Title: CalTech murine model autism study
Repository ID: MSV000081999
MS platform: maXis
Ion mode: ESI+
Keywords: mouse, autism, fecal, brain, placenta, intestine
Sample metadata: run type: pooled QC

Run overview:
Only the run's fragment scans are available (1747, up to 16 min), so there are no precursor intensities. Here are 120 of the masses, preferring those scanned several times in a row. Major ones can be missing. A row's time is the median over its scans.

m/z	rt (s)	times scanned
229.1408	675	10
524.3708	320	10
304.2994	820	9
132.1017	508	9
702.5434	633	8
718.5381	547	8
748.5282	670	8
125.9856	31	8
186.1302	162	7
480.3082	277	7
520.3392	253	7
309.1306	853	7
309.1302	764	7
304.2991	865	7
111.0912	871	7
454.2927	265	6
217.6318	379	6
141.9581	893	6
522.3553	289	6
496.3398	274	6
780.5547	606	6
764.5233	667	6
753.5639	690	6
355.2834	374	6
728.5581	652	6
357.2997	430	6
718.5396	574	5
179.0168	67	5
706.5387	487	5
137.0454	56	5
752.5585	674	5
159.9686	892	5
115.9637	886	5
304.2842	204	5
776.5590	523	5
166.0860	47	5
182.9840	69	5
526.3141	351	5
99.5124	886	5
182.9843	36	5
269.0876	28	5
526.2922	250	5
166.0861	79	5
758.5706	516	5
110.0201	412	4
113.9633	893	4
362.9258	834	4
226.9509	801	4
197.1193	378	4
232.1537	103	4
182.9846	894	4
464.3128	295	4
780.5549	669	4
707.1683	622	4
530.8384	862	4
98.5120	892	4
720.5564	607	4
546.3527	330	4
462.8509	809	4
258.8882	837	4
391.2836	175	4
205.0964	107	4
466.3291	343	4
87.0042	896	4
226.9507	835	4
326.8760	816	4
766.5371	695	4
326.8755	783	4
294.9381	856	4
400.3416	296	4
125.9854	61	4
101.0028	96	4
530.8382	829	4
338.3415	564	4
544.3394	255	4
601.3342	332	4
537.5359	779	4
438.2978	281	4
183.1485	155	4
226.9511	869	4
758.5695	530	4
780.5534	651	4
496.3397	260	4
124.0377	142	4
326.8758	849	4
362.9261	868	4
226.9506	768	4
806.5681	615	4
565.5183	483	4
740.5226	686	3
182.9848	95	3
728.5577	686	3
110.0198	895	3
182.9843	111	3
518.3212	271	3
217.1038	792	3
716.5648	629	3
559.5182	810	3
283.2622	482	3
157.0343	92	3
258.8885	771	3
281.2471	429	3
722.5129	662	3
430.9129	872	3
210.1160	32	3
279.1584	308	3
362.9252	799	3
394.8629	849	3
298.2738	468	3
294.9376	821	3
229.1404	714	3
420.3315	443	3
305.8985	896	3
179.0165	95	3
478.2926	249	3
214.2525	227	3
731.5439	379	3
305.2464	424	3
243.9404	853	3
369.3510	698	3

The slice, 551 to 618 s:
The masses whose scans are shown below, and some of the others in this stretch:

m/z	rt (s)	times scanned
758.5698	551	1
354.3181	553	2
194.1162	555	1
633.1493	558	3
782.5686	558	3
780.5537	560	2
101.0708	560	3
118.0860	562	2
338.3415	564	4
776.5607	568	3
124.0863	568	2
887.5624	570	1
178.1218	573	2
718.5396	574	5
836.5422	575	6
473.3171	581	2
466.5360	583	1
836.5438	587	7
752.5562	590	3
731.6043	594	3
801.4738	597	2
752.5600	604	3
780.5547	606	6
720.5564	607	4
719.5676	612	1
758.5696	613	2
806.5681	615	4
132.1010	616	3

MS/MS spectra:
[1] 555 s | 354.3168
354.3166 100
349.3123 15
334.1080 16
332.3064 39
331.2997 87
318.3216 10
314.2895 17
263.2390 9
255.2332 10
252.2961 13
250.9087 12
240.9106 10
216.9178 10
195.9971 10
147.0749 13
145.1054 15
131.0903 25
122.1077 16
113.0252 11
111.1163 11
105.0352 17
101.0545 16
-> Small ions: 147.0749 C5H11N2O3+, 111.1163 C8H15+.

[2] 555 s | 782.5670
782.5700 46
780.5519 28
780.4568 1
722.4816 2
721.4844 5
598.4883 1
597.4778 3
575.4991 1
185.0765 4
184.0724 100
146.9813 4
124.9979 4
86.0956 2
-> Best ion formula, uncertain: C44H81NO8P+. Confidence 0.70.
Assigned peaks: 782.5700 C44H81NO8P+ (precursor); 184.0724 C5H15NO4P+

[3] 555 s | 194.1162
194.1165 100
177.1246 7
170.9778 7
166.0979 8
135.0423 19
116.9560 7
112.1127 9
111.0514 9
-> Ion formula C11H16NO2+; adduct and structure open. A better scan would help confirm this.

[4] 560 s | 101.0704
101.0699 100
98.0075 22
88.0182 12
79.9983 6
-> Best ion formula, uncertain: C4H9N2O+.

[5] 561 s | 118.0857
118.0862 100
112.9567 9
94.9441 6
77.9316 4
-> Best ion formula, uncertain: C5H12NO2+.

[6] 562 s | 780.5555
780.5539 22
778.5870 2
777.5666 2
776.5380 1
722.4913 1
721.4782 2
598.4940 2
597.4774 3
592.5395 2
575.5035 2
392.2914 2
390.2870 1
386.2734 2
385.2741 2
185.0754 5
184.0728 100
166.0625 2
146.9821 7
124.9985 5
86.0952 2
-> Likely formula C44H78NO8P ([M+H]+, ion C44H79NO8P+). Confidence 0.97.
Assigned peaks: 780.5539 C44H79NO8P+ (precursor); 184.0728 C5H15NO4P+; 124.9985 C2H6O4P+

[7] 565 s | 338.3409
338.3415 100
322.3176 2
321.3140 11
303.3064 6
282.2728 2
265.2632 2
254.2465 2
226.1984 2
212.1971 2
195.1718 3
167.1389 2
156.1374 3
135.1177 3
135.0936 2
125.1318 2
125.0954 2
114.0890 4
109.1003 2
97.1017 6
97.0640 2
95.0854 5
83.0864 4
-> Likely formula C22H43NO ([M+H]+, ion C22H44NO+).

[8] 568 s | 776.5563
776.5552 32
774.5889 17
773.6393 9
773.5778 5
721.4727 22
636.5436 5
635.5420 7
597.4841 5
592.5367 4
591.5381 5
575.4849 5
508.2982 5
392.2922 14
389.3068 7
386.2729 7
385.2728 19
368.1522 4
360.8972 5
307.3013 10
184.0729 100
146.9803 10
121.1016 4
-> Best ion formula, uncertain: C45H79NO7P+. Confidence 0.65.
Assigned peaks: 776.5552 C45H79NO7P+ (precursor); 636.5436 C39H75NO3P+ (C6H4O4 lost); 635.5420 C43H71O3+ (C2H8NO4P lost); 307.3013 C21H39O+; 184.0729 C5H15NO4P+

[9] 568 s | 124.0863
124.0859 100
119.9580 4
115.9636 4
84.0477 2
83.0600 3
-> Best ion formula, uncertain: C6H10N3+. A better scan would help confirm this.

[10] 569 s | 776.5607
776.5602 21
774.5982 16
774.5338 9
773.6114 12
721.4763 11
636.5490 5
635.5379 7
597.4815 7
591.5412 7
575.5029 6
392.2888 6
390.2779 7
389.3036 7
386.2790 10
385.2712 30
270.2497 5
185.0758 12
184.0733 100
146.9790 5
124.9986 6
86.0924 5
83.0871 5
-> Ion formula C45H79NO7P+; adduct and structure open. Confidence 0.97.
Assigned peaks: 776.5602 C45H79NO7P+ (precursor); 636.5490 C39H75NO3P+ (C6H4O4 lost); 635.5379 C43H71O3+ (C2H8NO4P lost); 575.5029 C37H67O4+; 392.2888 C20H43NO4P+; 389.3036 C25H41O3+; 386.2790 C21H41NO3P+; 184.0733 C5H15NO4P+; 124.9986 C2H6O4P+

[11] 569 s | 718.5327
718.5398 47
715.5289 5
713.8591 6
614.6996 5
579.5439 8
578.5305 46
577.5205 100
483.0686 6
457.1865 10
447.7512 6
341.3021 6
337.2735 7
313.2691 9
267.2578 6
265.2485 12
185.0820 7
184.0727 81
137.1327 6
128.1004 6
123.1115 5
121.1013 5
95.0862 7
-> Best ion formula, uncertain: C39H77NO8P+. Confidence 0.87.
Assigned peaks: 718.5398 C39H77NO8P+ (precursor); 578.5305 C33H73NO4P+ (C6H4O4 lost); 577.5205 C37H69O4+ (C2H8NO4P lost); 341.3021 C21H41O3+; 337.2735 C21H37O3+; 185.0820 C9H13O4+; 184.0727 C5H15NO4P+; 137.1327 C10H17+; 121.1013 C9H13+; 95.0862 C7H11+

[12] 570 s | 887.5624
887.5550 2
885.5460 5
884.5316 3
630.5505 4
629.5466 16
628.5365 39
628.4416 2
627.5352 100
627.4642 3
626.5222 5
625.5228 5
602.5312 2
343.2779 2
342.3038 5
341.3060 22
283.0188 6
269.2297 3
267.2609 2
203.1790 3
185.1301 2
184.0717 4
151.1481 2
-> Likely formula C47H83O13P ([M+H]+, ion C47H84O13P+). Confidence 0.96.
Assigned peaks: 887.5550 C47H84O13P+ (precursor); 629.5466 C41H73O4+; 627.5352 C41H71O4+; 625.5228 C41H69O4+; 341.3060 C21H41O3+; 283.0188 C8H12O9P+

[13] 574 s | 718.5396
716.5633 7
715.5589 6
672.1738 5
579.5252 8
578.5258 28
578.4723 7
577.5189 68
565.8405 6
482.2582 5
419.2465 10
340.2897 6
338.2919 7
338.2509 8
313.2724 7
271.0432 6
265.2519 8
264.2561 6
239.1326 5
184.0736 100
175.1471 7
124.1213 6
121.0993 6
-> Ion formula C39H77NO8P+; adduct and structure open. Confidence 0.98.
Assigned peaks: 578.5258 C33H73NO4P+ (C6H4O4 lost); 577.5189 C37H69O4+ (C2H8NO4P lost); 313.2724 C19H37O3+; 265.2519 C18H33O+; 184.0736 C5H15NO4P+; 175.1471 C13H19+

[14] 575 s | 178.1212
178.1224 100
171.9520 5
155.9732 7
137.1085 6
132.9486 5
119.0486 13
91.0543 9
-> Ion formula C11H16NO+; adduct and structure open. A better scan would help confirm this.

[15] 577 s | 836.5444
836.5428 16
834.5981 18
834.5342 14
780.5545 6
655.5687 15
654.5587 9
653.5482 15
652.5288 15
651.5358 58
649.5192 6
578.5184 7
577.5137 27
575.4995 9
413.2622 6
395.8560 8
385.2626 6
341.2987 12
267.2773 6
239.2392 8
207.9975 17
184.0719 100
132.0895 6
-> [M+H]+ of PS 40:6, C46H78NO10P (rule-based lipid annotation).
Assigned peaks: 836.5428 C46H79NO10P+ (precursor); 655.5687 C43H75O4+ (C3H4NO6P lost); 653.5482 C43H73O4+ (C3H6NO6P lost); 575.4995 C37H67O4+

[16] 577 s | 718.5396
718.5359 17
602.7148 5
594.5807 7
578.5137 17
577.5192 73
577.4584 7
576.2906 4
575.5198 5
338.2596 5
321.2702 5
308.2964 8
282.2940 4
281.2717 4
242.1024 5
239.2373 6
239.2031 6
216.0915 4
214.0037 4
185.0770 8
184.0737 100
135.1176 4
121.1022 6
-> Ion formula C39H77NO8P+; adduct and structure open. Confidence 1.00.
Assigned peaks: 718.5359 C39H77NO8P+ (precursor); 594.5807 C38H76NO3+ (CHO5P lost); 578.5137 C36H68NO4+ (C3H9O4P lost); 577.5192 C37H69O4+ (C2H8NO4P lost); 577.4584 C32H66O6P+ (C7H11NO2 lost); 308.2964 C20H38NO+; 242.1024 C11H16NO5+; 239.2373 C16H31O+; 184.0737 C5H15NO4P+; 135.1176 C10H15+; 121.1022 C9H13+

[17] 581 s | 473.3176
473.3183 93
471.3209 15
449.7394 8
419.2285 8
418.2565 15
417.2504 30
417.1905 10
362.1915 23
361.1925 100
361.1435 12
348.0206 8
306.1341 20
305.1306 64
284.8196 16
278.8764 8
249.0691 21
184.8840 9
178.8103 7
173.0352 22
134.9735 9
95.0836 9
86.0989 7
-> Likely formula C29H45O3P ([M+H]+, ion C29H46O3P+). Confidence 0.88. Likely class: Benzene and substituted derivatives. A better scan would help confirm this.
Structure candidates for C29H45O3P [M+H]+, most likely first: CC(C)(C)c1ccc(OP(C)(=O)Oc2ccc(C(C)(C)C)cc2C(C)(C)C)c(C(C)(C)C)c1 22%; bis(2,4-ditert-butylphenyl) methyl phosphite, COP(Oc1ccc(C(C)(C)C)cc1C(C)(C)C)Oc1ccc(C(C)(C)C)cc1C(C)(C)C 12%; Cc1cc(C(C)(C)C)c(OP(O)Oc2ccc(C(C)(C)C)cc2C(C)(C)C)c(C(C)(C)C)c1 10%; something else 56%
Assigned peaks: 473.3183 C29H46O3P+ (precursor); 361.1925 C21H30O3P+ (C8H16 lost); 305.1306 C17H22O3P+ (C12H24 lost); 173.0352 C7H10O3P+

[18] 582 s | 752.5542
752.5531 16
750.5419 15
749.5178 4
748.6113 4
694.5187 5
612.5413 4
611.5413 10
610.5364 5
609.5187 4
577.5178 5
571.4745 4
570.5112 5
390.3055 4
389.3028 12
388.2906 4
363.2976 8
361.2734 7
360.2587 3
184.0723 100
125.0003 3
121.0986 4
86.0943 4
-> Best ion formula, uncertain: C43H79NO7P+. Confidence 0.75.
Assigned peaks: 752.5531 C43H79NO7P+ (precursor); 694.5187 C40H73NO6P+ (C3H6O lost); 611.5413 C41H71O3+ (C2H8NO4P lost); 577.5178 C37H69O4+ (C6H10NO3P lost); 389.3028 C25H41O3+; 361.2734 C23H37O3+; 184.0723 C5H15NO4P+

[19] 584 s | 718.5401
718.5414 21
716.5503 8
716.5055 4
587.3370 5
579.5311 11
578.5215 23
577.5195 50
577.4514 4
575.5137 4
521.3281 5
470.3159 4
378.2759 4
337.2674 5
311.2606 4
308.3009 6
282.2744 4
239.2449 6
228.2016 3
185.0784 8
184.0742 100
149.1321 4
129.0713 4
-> Ion formula C39H77NO8P+; adduct and structure open. Confidence 0.98. Likely class: Glycerophospholipids.
Assigned peaks: 718.5414 C39H77NO8P+ (precursor); 579.5311 C37H71O4+ (C2H6NO4P lost); 577.5195 C37H69O4+ (C2H8NO4P lost)

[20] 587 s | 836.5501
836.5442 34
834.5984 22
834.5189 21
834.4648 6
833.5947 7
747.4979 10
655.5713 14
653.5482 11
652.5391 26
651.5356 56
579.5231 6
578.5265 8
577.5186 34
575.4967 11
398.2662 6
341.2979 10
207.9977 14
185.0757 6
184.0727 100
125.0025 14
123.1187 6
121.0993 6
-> Likely formula C46H78NO10P ([M+H]+, ion C46H79NO10P+). Confidence 0.92. Likely class: Glycerophospholipids.
Assigned peaks: 836.5442 C46H79NO10P+ (precursor); 653.5482 C43H73O4+ (C3H6NO6P lost); 577.5186 C37H69O4+; 184.0727 C5H15NO4P+

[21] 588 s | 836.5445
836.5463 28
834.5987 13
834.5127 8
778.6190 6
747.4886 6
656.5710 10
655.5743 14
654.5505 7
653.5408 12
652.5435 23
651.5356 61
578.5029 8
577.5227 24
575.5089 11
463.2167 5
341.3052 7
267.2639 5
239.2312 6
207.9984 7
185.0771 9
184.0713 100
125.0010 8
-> Level 3: PS 40:6 | C46H78NO10P | [M+H]+. Only the total of carbons and double bonds is known.
Assigned peaks: 836.5463 C46H79NO10P+ (precursor); 652.5435 C39H75NO4P+ (C7H4O6 lost); 341.3052 C21H41O3+

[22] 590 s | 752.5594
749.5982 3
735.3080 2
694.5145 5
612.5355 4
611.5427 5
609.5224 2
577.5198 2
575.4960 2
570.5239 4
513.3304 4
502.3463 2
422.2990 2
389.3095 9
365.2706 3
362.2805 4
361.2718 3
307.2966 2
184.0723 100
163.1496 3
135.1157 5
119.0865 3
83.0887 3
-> Best ion formula, uncertain: C43H79NO7P+. Confidence 0.80. Likely class: Glycerophospholipids.
Assigned peaks: 694.5145 C40H73NO6P+ (C3H6O lost); 611.5427 C41H71O3+ (C2H8NO4P lost); 570.5239 C38H68NO2+ (C5H11O5P lost); 184.0723 C5H15NO4P+; 135.1157 C10H15+

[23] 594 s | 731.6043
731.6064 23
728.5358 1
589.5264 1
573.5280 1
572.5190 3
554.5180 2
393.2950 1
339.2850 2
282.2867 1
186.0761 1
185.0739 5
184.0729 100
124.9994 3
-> Level 3: SM 36:1;O2 | C41H83N2O6P | [M+H]+.
Assigned peaks: 731.6064 C41H84N2O6P+ (precursor); 184.0729 C5H15NO4P+

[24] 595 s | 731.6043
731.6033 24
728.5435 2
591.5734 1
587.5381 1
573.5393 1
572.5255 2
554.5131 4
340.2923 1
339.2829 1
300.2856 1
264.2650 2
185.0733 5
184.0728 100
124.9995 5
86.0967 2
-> Lipid: SM 36:1;O2 (C41H83N2O6P, [M+H]+).
Assigned peaks: 731.6033 C41H84N2O6P+ (precursor); 184.0728 C5H15NO4P+; 124.9995 C2H6O4P+

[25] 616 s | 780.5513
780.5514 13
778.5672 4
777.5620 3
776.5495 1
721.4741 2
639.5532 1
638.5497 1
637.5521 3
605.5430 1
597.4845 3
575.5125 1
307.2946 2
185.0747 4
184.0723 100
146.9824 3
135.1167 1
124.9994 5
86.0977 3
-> Ion formula C42H80NNaO8P+; adduct and structure open. This ion alone may not settle the call. Confidence 0.97.

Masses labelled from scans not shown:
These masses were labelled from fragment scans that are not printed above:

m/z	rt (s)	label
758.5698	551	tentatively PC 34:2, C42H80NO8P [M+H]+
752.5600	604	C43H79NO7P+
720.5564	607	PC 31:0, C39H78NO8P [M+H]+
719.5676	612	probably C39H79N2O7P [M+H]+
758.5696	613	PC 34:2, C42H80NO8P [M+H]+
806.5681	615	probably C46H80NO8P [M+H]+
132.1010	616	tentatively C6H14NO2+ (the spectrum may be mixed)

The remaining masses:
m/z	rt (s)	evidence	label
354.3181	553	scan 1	unknown
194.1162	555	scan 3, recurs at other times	probably C11H16NO2+ (perhaps background, or a peak's tail)
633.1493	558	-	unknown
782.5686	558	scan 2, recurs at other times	tentatively C44H81NO8P+ (perhaps background, or a peak's tail)
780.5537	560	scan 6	probably C44H78NO8P [M+H]+
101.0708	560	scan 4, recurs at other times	tentatively C4H9N2O+ (perhaps background, or a peak's tail)
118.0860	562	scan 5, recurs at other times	tentatively C5H12NO2+ (perhaps background, or a peak's tail)
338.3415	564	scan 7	probably C22H43NO [M+H]+
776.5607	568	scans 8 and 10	tentatively C45H79NO7P+
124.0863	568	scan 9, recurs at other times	tentatively C6H10N3+ (perhaps background, or a peak's tail)
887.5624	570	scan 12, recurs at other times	probably C47H83O13P [M+H]+ (perhaps background, or a peak's tail)
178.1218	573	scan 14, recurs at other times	probably C11H16NO+ (perhaps background, or a peak's tail)
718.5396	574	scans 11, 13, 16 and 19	tentatively C39H77NO8P+
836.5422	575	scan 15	PS 40:6, C46H78NO10P [M+H]+
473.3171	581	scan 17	probably C29H45O3P [M+H]+
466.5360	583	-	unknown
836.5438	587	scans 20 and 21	PS 40:6, C46H78NO10P [M+H]+
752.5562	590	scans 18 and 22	tentatively C43H79NO7P+
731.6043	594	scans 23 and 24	SM 36:1;O2, C41H83N2O6P [M+H]+
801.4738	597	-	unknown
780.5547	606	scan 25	probably C42H80NNaO8P+